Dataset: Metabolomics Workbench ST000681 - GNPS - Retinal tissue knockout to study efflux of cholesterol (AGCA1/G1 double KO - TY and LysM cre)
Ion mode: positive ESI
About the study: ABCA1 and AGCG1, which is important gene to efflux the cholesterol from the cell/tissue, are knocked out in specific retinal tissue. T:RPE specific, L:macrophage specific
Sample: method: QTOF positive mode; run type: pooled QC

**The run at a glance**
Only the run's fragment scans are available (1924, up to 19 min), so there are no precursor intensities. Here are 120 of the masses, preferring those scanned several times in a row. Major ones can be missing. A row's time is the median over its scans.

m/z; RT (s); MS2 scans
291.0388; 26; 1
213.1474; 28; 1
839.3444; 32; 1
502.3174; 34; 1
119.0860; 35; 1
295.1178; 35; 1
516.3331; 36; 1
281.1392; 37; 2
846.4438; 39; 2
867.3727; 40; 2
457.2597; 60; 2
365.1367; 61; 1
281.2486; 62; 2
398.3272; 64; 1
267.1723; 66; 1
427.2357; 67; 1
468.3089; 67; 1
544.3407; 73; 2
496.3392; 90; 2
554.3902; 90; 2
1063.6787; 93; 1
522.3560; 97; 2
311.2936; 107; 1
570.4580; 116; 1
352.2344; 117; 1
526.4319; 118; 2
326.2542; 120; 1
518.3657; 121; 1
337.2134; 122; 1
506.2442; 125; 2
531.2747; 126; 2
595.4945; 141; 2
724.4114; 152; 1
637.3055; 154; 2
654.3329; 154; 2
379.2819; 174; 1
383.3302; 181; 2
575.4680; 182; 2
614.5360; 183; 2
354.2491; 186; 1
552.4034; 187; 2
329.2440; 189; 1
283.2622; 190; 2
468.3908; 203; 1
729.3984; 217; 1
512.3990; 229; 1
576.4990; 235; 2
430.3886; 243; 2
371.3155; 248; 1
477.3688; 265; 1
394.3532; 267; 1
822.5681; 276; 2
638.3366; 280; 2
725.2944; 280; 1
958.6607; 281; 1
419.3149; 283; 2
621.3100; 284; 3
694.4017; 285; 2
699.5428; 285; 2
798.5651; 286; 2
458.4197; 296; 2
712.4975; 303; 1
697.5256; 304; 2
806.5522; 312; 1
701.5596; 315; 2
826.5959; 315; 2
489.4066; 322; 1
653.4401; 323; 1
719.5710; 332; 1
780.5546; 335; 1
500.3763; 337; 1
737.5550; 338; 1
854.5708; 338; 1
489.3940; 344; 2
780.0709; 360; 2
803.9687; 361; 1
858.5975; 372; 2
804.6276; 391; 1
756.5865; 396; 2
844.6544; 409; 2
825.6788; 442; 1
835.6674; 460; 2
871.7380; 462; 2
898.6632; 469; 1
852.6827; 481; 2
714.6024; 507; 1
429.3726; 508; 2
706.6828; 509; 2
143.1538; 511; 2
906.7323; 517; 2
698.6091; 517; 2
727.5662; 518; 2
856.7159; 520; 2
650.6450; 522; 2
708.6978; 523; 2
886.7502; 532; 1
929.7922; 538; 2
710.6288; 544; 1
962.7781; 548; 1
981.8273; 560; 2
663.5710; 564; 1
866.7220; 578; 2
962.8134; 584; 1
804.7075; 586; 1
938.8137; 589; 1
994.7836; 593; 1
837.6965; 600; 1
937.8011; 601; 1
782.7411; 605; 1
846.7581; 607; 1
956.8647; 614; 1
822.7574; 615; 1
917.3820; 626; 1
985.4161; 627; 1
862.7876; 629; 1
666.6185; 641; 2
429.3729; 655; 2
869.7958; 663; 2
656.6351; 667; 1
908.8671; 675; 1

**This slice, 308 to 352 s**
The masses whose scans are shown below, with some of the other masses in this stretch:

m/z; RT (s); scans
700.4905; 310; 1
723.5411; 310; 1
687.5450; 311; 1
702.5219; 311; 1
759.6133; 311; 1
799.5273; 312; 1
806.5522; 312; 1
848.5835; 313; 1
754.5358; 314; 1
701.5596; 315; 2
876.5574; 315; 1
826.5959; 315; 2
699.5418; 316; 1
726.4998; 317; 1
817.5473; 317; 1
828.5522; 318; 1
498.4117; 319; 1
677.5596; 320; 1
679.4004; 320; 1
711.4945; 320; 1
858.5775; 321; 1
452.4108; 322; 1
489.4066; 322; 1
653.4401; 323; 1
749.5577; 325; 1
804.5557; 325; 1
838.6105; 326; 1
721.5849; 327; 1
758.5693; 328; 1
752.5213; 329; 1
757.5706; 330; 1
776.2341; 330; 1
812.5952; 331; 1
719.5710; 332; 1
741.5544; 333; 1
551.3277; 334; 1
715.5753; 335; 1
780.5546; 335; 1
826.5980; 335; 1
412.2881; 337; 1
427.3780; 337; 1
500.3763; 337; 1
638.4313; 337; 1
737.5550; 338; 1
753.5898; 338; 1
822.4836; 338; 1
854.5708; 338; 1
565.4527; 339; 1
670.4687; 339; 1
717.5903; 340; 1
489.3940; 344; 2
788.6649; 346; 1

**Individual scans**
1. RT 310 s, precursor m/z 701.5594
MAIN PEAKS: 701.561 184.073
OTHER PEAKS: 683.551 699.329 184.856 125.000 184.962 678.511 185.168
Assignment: SM 34:2;O2, C39H77N2O6P, [M+H]+; sphingomyelin by its class-specific fragments.
Fragment ions: 701.561: precursor; 683.551: C39H76N2O5P+ (loss of H2O); 184.073: C5H15NO4P+; 125.000: C2H6O4P+

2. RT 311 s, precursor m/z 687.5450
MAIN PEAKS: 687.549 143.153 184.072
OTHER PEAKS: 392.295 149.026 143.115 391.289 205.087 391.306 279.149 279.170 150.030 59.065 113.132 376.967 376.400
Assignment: [M+H]+ of SM 33:2;O2, C38H75N2O6P (rule-based lipid annotation).
Fragment ions: 687.549: precursor; 205.087: C12H13O3+; 184.072: C5H15NO4P+; 143.153: C8H19N2+; 113.132: C8H17+

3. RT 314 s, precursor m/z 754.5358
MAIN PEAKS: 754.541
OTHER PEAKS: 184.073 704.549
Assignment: Tentative composition C42H77NO8P+. Estimated probability 0.53.
Fragment ions: 754.541: precursor; 184.073: C5H15NO4P+

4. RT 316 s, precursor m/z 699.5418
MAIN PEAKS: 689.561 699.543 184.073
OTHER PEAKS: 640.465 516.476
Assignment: Tentative composition C37H77N2NaO6P+. This ion alone may not settle the call.

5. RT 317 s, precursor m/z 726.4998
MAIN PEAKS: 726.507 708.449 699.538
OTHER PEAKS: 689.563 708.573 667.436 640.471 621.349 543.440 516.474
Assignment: Tentative composition C38H74NNaO8P+. This ion alone may not settle the call. Much of the strong signal is not assigned to this ion.

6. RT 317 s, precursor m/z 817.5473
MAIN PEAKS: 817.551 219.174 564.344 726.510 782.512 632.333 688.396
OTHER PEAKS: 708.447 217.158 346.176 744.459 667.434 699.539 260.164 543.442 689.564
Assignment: Ion C48H73N4O7+, likely [M+NH4]+ of C48H69N3O7; structure open. Estimated probability 0.72. Class: Benzene and substituted derivatives.
Fragment ions: 817.551: precursor; 782.512: C48H68N3O6+ (loss of H2O + NH3); 744.459: C44H62N3O7+ (loss of C4H11N); 726.510: C47H68NO5+ (loss of CH5N3O2); 689.564: C45H73N2O3+ (loss of C3N2O4); 688.396: C40H54N3O7+ (loss of C8H19N); 632.333: C36H46N3O7+ (loss of C12H27N); 564.344: C33H46N3O5+; 346.176: C18H24N3O4+; 260.164: C16H22NO2+; 219.174: C15H23O+; 217.158: C15H21O+
Ranked candidates for C48H69N3O7 [M+NH4]+: CC(C)(C)c1cc(Cn2c(=O)n(Cc3cc(C(C)(C)C)c(O)c(C(C)(C)C)c3)c(=O)n(C(O)c3cc(C(C)(C)C)c(O)c(C(C)(C)C)c3)c2=O)cc(C(C)(C)C)c1O (in silico): 0.12; CC(C)(C)c1cc(Cn2c(=O)n(Cc3cc(C(C)(C)C)c(O)c(C(C)(C)C)c3)c(=O)n(Cc3cc(C(C)(C)C)c(O)c(C(C)(C)CO)c3)c2=O)cc(C(C)(C)C)c1O (in silico): 0.04; other: 0.84

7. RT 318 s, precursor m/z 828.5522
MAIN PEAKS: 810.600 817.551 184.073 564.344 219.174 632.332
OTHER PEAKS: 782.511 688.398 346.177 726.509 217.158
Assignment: Lipid: PC 40:9 (C48H78NO8P, [M+H]+).
Fragment ions: 782.511: C46H73NO7P+ (loss of C2H6O); 688.398: C38H59NO8P+ (loss of C10H20); 632.332: C34H51NO8P+ (loss of C14H28); 564.344: C31H51NO6P+; 346.177: C16H29NO5P+; 219.174: C15H23O+; 217.158: C15H21O+; 184.073: C5H15NO4P+

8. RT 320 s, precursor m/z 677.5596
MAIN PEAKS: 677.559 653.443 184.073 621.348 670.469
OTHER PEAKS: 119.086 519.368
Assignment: [M+H]+ of SM 32:0;O2, C37H77N2O6P (rule-based lipid annotation). Only the total of carbons and double bonds is known.
Fragment ions: 677.559: precursor; 184.073: C5H15NO4P+; 119.086: C9H11+

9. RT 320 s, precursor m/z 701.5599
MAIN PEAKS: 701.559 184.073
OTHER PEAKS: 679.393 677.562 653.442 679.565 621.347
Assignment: SM 34:2;O2, C39H77N2O6P, [M+H]+; sphingomyelin by its class-specific fragments. Only the total of carbons and double bonds is known.
Fragment ions: 701.559: precursor; 184.073: C5H15NO4P+

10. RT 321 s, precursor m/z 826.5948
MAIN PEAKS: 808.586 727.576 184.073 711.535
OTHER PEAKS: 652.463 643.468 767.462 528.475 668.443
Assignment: A weak lead: PC 38:4;O, C46H84NO9P, [M+H]+. Estimated probability 0.64.
Fragment ions: 808.586: C46H83NO8P+ (loss of H2O); 643.468: C36H68O7P+ (loss of C10H17NO2); 528.475: C35H62NO2+; 184.073: C5H15NO4P+

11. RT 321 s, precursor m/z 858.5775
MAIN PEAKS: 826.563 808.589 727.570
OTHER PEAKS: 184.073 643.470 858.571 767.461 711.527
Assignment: Tentative composition C50H76N5O7+. This ion alone may not settle the call.

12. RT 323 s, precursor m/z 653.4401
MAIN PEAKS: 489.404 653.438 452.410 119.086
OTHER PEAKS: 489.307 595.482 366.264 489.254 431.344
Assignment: Tentative composition C40H61O7+. This ion alone may not settle the call.

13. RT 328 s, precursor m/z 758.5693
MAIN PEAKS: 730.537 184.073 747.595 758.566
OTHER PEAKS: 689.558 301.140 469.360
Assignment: Lipid PC 34:2 (C42H80NO8P, [M+H]+); chains and positions are not fixed. Estimated probability 0.95.
Fragment ions: 758.566: precursor; 730.537: C40H77NO8P+ (loss of C2H4); 301.140: C11H26O7P+; 184.073: C5H15NO4P+

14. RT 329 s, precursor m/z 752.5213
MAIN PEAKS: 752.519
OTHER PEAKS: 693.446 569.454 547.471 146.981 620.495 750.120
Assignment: Ion C40H76NNaO8P+, likely [M+Na]+ of C40H76NO8P; structure open. Estimated probability 0.98.
Fragment ions: 752.519: precursor; 693.446: C37H67NaO8P+ (loss of C3H9N); 146.981: C2H5NaO4P+

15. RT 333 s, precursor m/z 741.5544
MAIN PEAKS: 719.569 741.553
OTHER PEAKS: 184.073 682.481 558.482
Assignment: Tentative composition C39H79N2NaO7P+. Much of the strong signal is not assigned to this ion.

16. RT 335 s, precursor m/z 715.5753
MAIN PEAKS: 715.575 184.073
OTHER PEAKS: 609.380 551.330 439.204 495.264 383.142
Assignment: Level 3: SM 35:2;O2 | C40H79N2O6P | [M+H]+. Only the total of carbons and double bonds is known.
Fragment ions: 715.575: precursor; 184.073: C5H15NO4P+

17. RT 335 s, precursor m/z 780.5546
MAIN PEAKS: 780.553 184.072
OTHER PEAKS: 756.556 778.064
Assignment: PC 36:5, C44H78NO8P, [M+H]+; phosphatidylcholine by its class-specific fragments.
Fragment ions: 780.553: precursor; 184.072: C5H15NO4P+

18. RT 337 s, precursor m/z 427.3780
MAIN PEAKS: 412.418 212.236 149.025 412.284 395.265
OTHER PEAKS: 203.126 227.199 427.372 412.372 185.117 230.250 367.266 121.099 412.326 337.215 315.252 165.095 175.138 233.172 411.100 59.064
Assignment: Tentative composition C26H51O4+. This scan alone may not settle the call. Much of the strong signal is not assigned to this ion.

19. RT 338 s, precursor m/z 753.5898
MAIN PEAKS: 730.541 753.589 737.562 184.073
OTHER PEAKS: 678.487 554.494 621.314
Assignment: Tentative composition C43H82N2O6P+. Much of the strong signal is not assigned to this ion.

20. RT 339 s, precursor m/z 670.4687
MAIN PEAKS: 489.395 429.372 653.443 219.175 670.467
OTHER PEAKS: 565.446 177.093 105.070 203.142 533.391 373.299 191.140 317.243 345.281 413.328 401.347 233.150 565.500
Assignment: Formula candidates: C35H69NNaO7S+, score 0.16. Precursor loses NH3 to 653.443. Low-mass fragments fit 105.070 C8H9+.

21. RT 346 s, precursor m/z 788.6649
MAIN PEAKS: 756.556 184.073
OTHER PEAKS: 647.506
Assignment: Tentative composition C44H91N3O6P+. Much of the strong signal is not assigned to this ion.

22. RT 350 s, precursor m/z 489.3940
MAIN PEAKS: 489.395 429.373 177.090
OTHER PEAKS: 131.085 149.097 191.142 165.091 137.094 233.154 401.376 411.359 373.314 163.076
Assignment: Ion formula C31H53O4+; adduct and structure open. Estimated probability 0.98.
Fragment ions: 489.395: precursor; 429.373: C29H49O2+ (loss of C2H4O2); 411.359: C29H47O+ (loss of C2H6O3); 401.376: C28H49O+ (loss of C3H4O3); 233.154: C15H21O2+; 191.142: C13H19O+; 177.090: C11H13O2+; 165.091: C10H13O2+; 163.076: C10H11O2+; 131.085: C10H11+

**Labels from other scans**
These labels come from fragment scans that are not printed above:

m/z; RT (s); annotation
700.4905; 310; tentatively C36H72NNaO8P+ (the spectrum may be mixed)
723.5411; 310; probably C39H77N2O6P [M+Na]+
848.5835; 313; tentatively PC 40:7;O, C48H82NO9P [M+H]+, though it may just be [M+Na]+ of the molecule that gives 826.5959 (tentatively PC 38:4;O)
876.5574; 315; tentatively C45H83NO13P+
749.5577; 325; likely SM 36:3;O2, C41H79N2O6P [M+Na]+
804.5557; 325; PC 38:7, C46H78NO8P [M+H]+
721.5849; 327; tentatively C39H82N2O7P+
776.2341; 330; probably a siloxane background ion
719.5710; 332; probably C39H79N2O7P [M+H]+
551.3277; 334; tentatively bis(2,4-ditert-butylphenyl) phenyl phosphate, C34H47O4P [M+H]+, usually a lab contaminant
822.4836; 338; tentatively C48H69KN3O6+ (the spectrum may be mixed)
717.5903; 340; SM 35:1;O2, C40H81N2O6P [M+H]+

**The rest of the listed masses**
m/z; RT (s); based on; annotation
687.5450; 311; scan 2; SM 33:2;O2, C38H75N2O6P [M+H]+
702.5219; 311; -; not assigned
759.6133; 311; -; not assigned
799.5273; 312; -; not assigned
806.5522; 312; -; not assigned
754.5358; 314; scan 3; tentatively C42H77NO8P+
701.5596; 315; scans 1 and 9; SM 34:2;O2, C39H77N2O6P [M+H]+
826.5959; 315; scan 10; tentatively PC 38:4;O, C46H84NO9P [M+H]+
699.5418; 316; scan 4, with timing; probably [M+Na]+ of the molecule that gives 677.5596 (SM 32:0;O2)
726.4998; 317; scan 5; tentatively C38H74NNaO8P+ (the spectrum may be mixed)
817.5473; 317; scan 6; probably C48H69N3O7 [M+NH4]+
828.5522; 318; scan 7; PC 40:9, C48H78NO8P [M+H]+
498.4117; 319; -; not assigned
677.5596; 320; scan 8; SM 32:0;O2, C37H77N2O6P [M+H]+
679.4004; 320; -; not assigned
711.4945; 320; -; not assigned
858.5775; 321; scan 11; tentatively C50H76N5O7+
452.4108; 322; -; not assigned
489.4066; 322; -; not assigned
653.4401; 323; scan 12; tentatively C40H61O7+
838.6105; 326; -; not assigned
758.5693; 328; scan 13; PC 34:2, C42H80NO8P [M+H]+
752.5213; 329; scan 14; probably C40H76NO8P [M+Na]+
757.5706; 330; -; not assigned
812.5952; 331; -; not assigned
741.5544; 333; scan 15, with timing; probably [M+Na]+ of the molecule that gives 719.5710 (C39H79N2O7P)
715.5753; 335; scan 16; SM 35:2;O2, C40H79N2O6P [M+H]+
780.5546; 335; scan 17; PC 36:5, C44H78NO8P [M+H]+
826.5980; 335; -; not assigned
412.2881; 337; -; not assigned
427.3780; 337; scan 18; tentatively C26H51O4+ (the spectrum may be mixed)
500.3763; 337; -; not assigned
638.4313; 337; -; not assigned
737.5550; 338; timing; probably [M+Na]+ of the molecule that gives 715.5753 (SM 35:2;O2)
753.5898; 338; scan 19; tentatively C43H82N2O6P+ (the spectrum may be mixed)
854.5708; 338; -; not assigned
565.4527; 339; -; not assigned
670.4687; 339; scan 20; not assigned
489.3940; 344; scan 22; C31H53O4+
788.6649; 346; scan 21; tentatively C44H91N3O6P+ (the spectrum may be mixed)

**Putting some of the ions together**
- At 320 s, 2 masses probably come from one molecule, SM 32:0;O2 (C37H77N2O6P): 677.5596 [M+H]+ and 699.5418 [M+Na]+.
- At 332 s, 2 masses probably come from one molecule, C39H79N2O7P: 719.5710 [M+H]+ and 741.5544 [M+Na]+.
- At 335 s, 2 masses probably come from one molecule, SM 35:2;O2 (C40H79N2O6P): 715.5753 [M+H]+ and 737.5550 [M+Na]+.